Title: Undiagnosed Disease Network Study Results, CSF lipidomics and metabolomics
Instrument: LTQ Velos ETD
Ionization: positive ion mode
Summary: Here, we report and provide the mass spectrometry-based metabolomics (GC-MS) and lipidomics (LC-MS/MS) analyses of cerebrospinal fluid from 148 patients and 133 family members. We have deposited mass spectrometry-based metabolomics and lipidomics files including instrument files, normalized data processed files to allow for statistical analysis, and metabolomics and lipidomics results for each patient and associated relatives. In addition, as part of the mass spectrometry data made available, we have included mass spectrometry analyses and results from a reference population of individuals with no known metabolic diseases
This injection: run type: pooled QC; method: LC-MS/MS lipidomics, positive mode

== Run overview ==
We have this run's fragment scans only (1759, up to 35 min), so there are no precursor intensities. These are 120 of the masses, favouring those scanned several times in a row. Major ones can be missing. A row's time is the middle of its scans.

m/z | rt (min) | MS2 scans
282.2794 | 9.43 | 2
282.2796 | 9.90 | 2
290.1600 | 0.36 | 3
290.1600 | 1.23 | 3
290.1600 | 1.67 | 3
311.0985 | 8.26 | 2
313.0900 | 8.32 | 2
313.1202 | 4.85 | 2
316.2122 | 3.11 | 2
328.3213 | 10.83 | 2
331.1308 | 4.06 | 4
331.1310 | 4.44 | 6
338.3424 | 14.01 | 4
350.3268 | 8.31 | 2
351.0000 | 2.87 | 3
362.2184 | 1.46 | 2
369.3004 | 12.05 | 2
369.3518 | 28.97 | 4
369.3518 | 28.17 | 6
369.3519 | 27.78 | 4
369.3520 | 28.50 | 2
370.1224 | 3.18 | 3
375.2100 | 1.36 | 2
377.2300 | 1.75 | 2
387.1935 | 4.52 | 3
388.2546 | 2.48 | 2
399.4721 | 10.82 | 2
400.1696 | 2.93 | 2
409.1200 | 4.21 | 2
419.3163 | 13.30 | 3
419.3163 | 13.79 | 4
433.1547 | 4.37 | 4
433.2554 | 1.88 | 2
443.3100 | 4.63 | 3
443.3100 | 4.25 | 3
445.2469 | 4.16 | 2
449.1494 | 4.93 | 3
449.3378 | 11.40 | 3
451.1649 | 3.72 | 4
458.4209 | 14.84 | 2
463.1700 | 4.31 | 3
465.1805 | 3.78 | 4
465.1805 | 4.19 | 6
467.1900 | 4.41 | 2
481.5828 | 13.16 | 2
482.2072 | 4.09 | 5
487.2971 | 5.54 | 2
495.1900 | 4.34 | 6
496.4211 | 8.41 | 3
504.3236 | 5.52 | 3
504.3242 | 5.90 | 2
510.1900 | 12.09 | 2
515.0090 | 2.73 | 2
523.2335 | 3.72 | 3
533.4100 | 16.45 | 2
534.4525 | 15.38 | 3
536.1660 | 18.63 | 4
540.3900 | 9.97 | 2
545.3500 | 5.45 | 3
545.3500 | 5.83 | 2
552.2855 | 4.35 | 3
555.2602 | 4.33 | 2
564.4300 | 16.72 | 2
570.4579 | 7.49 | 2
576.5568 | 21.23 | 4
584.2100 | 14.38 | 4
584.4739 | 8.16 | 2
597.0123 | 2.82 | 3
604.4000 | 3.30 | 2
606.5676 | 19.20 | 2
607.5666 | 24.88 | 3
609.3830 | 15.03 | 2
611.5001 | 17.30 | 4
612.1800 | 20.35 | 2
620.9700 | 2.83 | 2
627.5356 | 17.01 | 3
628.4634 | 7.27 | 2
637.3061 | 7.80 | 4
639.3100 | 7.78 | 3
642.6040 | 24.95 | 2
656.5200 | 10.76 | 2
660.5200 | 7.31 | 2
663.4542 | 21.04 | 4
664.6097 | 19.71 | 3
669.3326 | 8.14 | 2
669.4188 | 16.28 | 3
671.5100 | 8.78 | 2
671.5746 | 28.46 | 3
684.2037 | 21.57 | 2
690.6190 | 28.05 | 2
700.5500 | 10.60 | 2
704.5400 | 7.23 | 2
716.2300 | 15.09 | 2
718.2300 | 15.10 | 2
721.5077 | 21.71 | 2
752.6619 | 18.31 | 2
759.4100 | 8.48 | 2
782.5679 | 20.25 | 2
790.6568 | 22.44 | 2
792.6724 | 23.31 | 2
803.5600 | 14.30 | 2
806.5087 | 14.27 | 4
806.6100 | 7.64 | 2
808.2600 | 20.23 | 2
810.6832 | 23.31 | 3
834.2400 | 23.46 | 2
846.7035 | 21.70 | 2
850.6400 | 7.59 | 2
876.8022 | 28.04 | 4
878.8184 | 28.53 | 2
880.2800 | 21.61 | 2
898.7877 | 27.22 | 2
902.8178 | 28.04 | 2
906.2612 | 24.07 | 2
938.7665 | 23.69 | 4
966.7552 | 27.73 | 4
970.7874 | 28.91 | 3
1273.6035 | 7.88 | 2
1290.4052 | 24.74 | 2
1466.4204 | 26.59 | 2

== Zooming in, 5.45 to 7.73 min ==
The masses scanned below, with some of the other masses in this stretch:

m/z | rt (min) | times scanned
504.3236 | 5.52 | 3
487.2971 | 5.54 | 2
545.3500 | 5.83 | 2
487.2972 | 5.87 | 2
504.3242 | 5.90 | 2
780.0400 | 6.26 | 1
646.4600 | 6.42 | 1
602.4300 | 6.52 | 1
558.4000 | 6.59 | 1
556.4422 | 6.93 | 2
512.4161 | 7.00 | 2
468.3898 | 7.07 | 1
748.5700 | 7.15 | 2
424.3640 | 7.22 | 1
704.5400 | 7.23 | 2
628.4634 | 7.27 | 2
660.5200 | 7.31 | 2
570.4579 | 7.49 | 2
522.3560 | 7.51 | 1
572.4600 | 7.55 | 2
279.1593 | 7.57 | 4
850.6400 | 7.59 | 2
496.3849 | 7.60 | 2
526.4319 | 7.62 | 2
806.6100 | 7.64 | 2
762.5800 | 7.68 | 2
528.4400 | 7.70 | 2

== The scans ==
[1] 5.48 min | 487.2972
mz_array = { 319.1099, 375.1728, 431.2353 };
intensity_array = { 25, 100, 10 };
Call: [M+H]+ of C29H43O4P; best candidate, uncertain: CC(C)(C)c1cc2c(c(C(C)(C)C)c1)OP(=O)(O)Oc1c(cc(C(C)(C)C)cc1C(C)(C)C)C2. Likely class: Organic phosphoric acids and derivatives.
Ranked candidates for C29H43O4P [M+H]+: CC(C)(C)c1cc2c(c(C(C)(C)C)c1)OP(=O)(O)Oc1c(cc(C(C)(C)C)cc1C(C)(C)C)C2 0.54 | CC(C)(C)c1ccc2c(C(C)(C)C)c1Cc1c(C(C)(C)C)ccc(c1C(C)(C)C)OP(=O)(O)O2 0.04 | COP1(=O)Oc2c(cc(C(C)(C)C)cc2C(C)(C)C)-c2cc(C(C)(C)C)cc(C(C)(C)C)c2O1 0.04 | CC(C)(C)c1cc2c(c(C(C)(C)C)c1)Cc1c(cc(C(C)(C)C)cc1C(C)(C)C)OP(=O)(O)O2 0.04 | not listed 0.34
Assigned peaks: 431.2353 C25H36O4P+ (loss of C4H8) | 375.1728 C21H28O4P+ | 319.1099 C17H20O4P+

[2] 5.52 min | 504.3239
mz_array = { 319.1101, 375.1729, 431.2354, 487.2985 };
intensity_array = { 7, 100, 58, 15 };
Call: Elutes with scan 1, and together they fit one molecule, C29H43O4P, as [M+H]+ there and [M+NH4]+ here. That would make the ion C29H47NO4P+.
Ranked candidates for C29H43O4P [M+NH4]+: CC(C)(C)c1cc2c(c(C(C)(C)C)c1)OP(=O)(O)Oc1c(cc(C(C)(C)C)cc1C(C)(C)C)C2 0.47 | not listed 0.53
Assigned peaks: 487.2985 C29H44O4P+ (loss of NH3) | 431.2354 C25H36O4P+ (loss of C4H11N) | 375.1729 C21H28O4P+ | 319.1101 C17H20O4P+

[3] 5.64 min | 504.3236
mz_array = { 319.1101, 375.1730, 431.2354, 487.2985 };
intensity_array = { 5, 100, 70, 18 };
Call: Elutes with scan 1, and the two masses fit one molecule, C29H43O4P, as [M+H]+ there and [M+NH4]+ here. The ion is then C29H47NO4P+.
Ranked candidates for C29H43O4P [M+NH4]+: CC(C)(C)c1cc2c(c(C(C)(C)C)c1)OP(=O)(O)Oc1c(cc(C(C)(C)C)cc1C(C)(C)C)C2 0.47 | not listed 0.53
Assigned peaks: 487.2985 C29H44O4P+ (loss of NH3) | 431.2354 C25H36O4P+ (loss of C4H11N) | 375.1730 C21H28O4P+ | 319.1101 C17H20O4P+

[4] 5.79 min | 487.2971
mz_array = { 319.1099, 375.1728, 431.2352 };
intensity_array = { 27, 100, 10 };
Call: [M+H]+ of C29H43O4P; best candidate, uncertain: CC(C)(C)c1cc2c(c(C(C)(C)C)c1)OP(=O)(O)Oc1c(cc(C(C)(C)C)cc1C(C)(C)C)C2. Likely class: Organic phosphoric acids and derivatives.
Ranked candidates for C29H43O4P [M+H]+: CC(C)(C)c1cc2c(c(C(C)(C)C)c1)OP(=O)(O)Oc1c(cc(C(C)(C)C)cc1C(C)(C)C)C2 0.54 | CC(C)(C)c1ccc2c(C(C)(C)C)c1Cc1c(C(C)(C)C)ccc(c1C(C)(C)C)OP(=O)(O)O2 0.04 | COP1(=O)Oc2c(cc(C(C)(C)C)cc2C(C)(C)C)-c2cc(C(C)(C)C)cc(C(C)(C)C)c2O1 0.04 | CC(C)(C)c1cc2c(c(C(C)(C)C)c1)Cc1c(cc(C(C)(C)C)cc1C(C)(C)C)OP(=O)(O)O2 0.04 | not listed 0.34
Assigned peaks: 431.2352 C25H36O4P+ (loss of C4H8) | 375.1728 C21H28O4P+ | 319.1099 C17H20O4P+

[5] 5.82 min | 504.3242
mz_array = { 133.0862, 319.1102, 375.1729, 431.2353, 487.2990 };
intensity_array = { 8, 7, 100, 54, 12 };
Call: Elutes with scan 4, and together they fit one molecule, C29H43O4P, as [M+H]+ there and [M+NH4]+ here. That would make the ion C29H47NO4P+.
Ranked candidates for C29H43O4P [M+NH4]+: CC(C)(C)c1cc2c(c(C(C)(C)C)c1)OP(=O)(O)Oc1c(cc(C(C)(C)C)cc1C(C)(C)C)C2 0.47 | not listed 0.53
Assigned peaks: 487.2990 C29H44O4P+ (loss of NH3) | 431.2353 C25H36O4P+ (loss of C4H11N) | 375.1729 C21H28O4P+ | 319.1102 C17H20O4P+

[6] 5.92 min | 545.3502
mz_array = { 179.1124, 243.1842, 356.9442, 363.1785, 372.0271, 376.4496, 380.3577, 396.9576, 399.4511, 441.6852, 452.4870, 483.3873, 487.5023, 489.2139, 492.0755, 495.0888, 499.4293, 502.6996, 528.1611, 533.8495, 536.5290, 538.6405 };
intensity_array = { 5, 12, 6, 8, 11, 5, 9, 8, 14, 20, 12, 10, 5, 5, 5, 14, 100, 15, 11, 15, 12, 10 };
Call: Best ion formula, uncertain: C31H50N2O4P+. This ion alone may not settle the call. Some main peaks are unassigned, so the spectrum may be mixed.

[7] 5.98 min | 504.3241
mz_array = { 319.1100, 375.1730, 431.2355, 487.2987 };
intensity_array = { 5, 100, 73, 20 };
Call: Comes out with scan 4, and the two masses fit one molecule, C29H43O4P, as [M+H]+ there and [M+NH4]+ here. That would make the ion C29H47NO4P+.
Ranked candidates for C29H43O4P [M+NH4]+: CC(C)(C)c1cc2c(c(C(C)(C)C)c1)OP(=O)(O)Oc1c(cc(C(C)(C)C)cc1C(C)(C)C)C2 0.47 | not listed 0.53
Assigned peaks: 487.2987 C29H44O4P+ (loss of NH3) | 431.2355 C25H36O4P+ (loss of C4H11N) | 375.1730 C21H28O4P+ | 319.1100 C17H20O4P+

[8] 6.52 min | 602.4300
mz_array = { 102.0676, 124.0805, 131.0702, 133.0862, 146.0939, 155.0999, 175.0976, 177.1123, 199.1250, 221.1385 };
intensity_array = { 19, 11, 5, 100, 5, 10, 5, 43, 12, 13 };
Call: By mass alone: 133.0862 C6H13O3+, 131.0702 C6H11O3+. Often a marker: 133.0862 (polyethylene glycol unit); isomers are possible.

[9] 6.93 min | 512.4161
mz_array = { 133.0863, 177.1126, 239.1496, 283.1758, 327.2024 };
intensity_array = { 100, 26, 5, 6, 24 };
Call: C26H58NO8+; most likely C26H54O8 as [M+NH4]+. No structure assigned. Likely class: Organooxygen compounds.
Ranked candidates for C26H54O8 [M+NH4]+: Dodecylheptaglycol, CCCCCCCCCCCCOCCOCCOCCOCCOCCOCCOCCO 0.38 | CCCCCCCCCCC(C)OCCOCCOCCOCCOCCOCCOCCO (in silico) 0.04 | CCCCCCCC(CCCC)OCCOCCOCCOCCOCCOCCOCCO 0.04 | not listed 0.54
Assigned peaks: 327.2024 C14H31O8+ | 283.1758 C12H27O7+ | 239.1496 C10H23O6+ | 177.1126 C8H17O4+ | 133.0863 C6H13O3+

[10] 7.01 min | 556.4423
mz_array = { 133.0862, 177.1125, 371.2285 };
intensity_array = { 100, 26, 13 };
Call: Tentatively Octaethylene glycol monododecyl ether, CCCCCCCCCCCCOCCOCCOCCOCCOCCOCCOCCOCCO or a related isomer (C28H58O9, [M+NH4]+). Likely class: Organooxygen compounds.
Assigned peaks: 371.2285 C16H35O9+ | 177.1125 C8H17O4+ | 133.0862 C6H13O3+

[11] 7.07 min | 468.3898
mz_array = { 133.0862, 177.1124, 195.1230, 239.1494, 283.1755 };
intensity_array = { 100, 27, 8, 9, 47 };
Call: C24H54NO7+; most likely C24H50O7 as [M+NH4]+. No structure assigned. Likely class: Organooxygen compounds.
Assigned peaks: 283.1755 C12H27O7+ | 239.1494 C10H23O6+ | 195.1230 C8H19O5+

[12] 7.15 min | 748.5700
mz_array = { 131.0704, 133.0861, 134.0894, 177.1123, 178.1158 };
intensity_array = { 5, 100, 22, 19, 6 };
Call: Best ion formula, uncertain: C37H80NO13+. What was isolated is the M+2 isotope of that ion.

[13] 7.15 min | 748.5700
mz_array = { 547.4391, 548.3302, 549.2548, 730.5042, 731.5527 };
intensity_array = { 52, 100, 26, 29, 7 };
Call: Best ion formula, uncertain: C37H80NO13+. What was isolated is the M+2 isotope of that ion.

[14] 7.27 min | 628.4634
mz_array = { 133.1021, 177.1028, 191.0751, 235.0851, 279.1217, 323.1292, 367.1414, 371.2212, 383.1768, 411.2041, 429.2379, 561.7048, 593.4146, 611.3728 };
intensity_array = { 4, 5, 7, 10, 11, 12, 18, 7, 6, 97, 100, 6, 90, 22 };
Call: Composition C31H66NO11+; not identified further. This scan alone may not settle the call. Some main peaks are unassigned, so the spectrum may be mixed.

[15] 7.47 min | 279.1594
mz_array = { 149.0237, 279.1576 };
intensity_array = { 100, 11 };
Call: Tentatively Dibutyl phthalate, CCCCOC(=O)c1ccccc1C(=O)OCCCC or a related isomer (C16H22O4, [M+H]+). Likely class: Benzene and substituted derivatives.
Assigned peaks: 279.1576 C16H23O4+ (precursor) | 149.0237 C8H5O3+

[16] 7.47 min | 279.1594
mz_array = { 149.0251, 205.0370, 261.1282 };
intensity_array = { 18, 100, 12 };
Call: Composition C16H23O4+; not identified further. This scan alone may not settle the call. Some main peaks are unassigned, so the spectrum may be mixed.

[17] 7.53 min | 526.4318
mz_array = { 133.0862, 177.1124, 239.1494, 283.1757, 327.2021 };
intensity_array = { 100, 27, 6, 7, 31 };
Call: C27H60NO8+; most likely C27H56O8 as [M+NH4]+. No structure assigned. Likely class: Organooxygen compounds.
Ranked candidates for C27H56O8 [M+NH4]+: CCCCCCCCCCCCCOCCOCCOCCOCCOCCOCCOCCO 0.17 | CCCCCCCCCCCC(C)OCCOCCOCCOCCOCCOCCOCCO (in silico) 0.09 | not listed 0.74
Assigned peaks: 327.2021 C14H31O8+ | 283.1757 C12H27O7+ | 239.1494 C10H23O6+

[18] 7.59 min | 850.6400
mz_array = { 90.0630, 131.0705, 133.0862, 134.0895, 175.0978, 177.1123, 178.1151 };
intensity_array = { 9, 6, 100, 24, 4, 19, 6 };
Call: By mass alone: 133.0862 C6H13O3+, 131.0705 C6H11O3+. Often a marker: 133.0862 (polyethylene glycol unit); isomers are possible.

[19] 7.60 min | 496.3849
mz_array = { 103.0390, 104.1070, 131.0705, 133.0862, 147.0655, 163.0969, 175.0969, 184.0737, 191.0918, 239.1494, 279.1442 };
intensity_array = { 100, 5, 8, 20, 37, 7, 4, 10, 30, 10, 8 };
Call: Likely CCCCCCCCCCCCCOCCOCCOCCOCCOCCOCC(=O)O or a close isomer (C25H50O8, [M+NH4]+). Likely class: Carboxylic acids and derivatives.
Assigned peaks: 239.1494 C10H23O6+ | 191.0918 C8H15O5+ | 175.0969 C8H15O4+ | 163.0969 C7H15O4+ | 147.0655 C6H11O4+ | 133.0862 C6H13O3+ | 131.0705 C6H11O3+ | 103.0390 C4H7O3+

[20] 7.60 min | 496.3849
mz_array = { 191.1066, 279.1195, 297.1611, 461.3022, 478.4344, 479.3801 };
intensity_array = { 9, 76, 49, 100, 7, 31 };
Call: Composition C25H54NO8+; not identified further. This scan alone may not settle the call. Some main peaks are unassigned, so the spectrum may be mixed.

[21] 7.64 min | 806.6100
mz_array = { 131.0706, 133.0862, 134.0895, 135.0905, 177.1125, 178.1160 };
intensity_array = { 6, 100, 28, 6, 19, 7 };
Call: By mass alone: 133.0862 C6H13O3+, 131.0706 C6H11O3+. Often a marker: 133.0862 (polyethylene glycol unit); isomers are possible.

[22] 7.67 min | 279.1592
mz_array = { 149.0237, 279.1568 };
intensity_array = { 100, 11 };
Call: Tentatively Dibutyl phthalate, CCCCOC(=O)c1ccccc1C(=O)OCCCC or a related isomer (C16H22O4, [M+H]+). Likely class: Benzene and substituted derivatives.
Assigned peaks: 279.1568 C16H23O4+ (precursor) | 149.0237 C8H5O3+

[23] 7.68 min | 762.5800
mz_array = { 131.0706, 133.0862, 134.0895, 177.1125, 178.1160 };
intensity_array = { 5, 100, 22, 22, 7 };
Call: By mass alone: 133.0862 C6H13O3+, 131.0706 C6H11O3+. Often a marker: 133.0862 (polyethylene glycol unit); isomers are possible.

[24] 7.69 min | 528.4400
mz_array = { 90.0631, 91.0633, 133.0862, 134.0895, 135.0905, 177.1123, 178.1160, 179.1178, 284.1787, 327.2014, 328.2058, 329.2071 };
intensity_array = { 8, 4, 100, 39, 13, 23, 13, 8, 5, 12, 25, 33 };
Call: Best ion formula, uncertain: C27H60NO8+. What was isolated is the M+2 isotope of that ion.

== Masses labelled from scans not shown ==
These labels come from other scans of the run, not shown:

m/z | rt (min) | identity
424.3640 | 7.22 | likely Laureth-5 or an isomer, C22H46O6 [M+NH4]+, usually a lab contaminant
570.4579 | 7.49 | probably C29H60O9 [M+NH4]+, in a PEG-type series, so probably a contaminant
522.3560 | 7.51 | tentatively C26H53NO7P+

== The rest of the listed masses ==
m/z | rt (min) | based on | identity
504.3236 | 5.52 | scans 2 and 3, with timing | probably [M+NH4]+ of the molecule that gives 487.2971 (C29H43O4P), usually a lab contaminant
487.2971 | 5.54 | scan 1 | tentatively CC(C)(C)c1cc2c(c(C(C)(C)C)c1)OP(=O)(O)Oc1c(cc(C(C)(C)C)cc1C(C)(C)C)C2, C29H43O4P [M+H]+, usually a lab contaminant
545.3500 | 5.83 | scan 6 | tentatively C31H50N2O4P+ (the spectrum may be mixed)
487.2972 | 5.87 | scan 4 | tentatively CC(C)(C)c1cc2c(c(C(C)(C)C)c1)OP(=O)(O)Oc1c(cc(C(C)(C)C)cc1C(C)(C)C)C2, C29H43O4P [M+H]+, usually a lab contaminant
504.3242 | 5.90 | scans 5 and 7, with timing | probably [M+NH4]+ of the molecule that gives 487.2972 (C29H43O4P), usually a lab contaminant
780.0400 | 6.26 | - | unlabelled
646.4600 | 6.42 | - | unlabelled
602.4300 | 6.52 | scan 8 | unlabelled
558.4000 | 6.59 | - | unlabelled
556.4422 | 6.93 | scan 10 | tentatively Octaethylene glycol monododecyl ether or an isomer, C28H58O9 [M+NH4]+, usually a lab contaminant
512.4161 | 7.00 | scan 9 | probably C26H54O8 [M+NH4]+
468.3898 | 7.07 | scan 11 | probably C24H50O7 [M+NH4]+
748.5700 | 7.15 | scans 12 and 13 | perhaps an isotope peak of C37H80NO13+
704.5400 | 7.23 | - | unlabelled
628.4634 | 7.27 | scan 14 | probably C31H66NO11+ (the spectrum may be mixed)
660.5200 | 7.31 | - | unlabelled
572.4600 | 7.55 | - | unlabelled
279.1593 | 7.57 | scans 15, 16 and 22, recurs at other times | tentatively Dibutyl phthalate or an isomer, C16H22O4 [M+H]+, usually a lab contaminant (perhaps background, or a peak's tail)
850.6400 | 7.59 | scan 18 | unlabelled
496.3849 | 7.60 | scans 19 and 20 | likely CCCCCCCCCCCCCOCCOCCOCCOCCOCCOCC(=O)O or an isomer, C25H50O8 [M+NH4]+, usually a lab contaminant
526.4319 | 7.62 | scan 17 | probably C27H56O8 [M+NH4]+, in a PEG-type series, so probably a contaminant
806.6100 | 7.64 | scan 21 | unlabelled
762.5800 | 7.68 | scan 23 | unlabelled
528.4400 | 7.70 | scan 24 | perhaps an isotope peak of C27H60NO8+

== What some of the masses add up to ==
- At 5.54 min, 2 masses probably come from one molecule, tentatively CC(C)(C)c1cc2c(c(C(C)(C)C)c1)OP(=O)(O)Oc1c(cc(C(C)(C)C)cc1C(C)(C)C)C2 (C29H43O4P), usually a lab contaminant: 487.2971 [M+H]+ and 504.3236 [M+NH4]+.
- At 5.87 min, 2 masses probably come from one molecule, tentatively CC(C)(C)c1cc2c(c(C(C)(C)C)c1)OP(=O)(O)Oc1c(cc(C(C)(C)C)cc1C(C)(C)C)C2 (C29H43O4P), usually a lab contaminant: 487.2972 [M+H]+ and 504.3242 [M+NH4]+.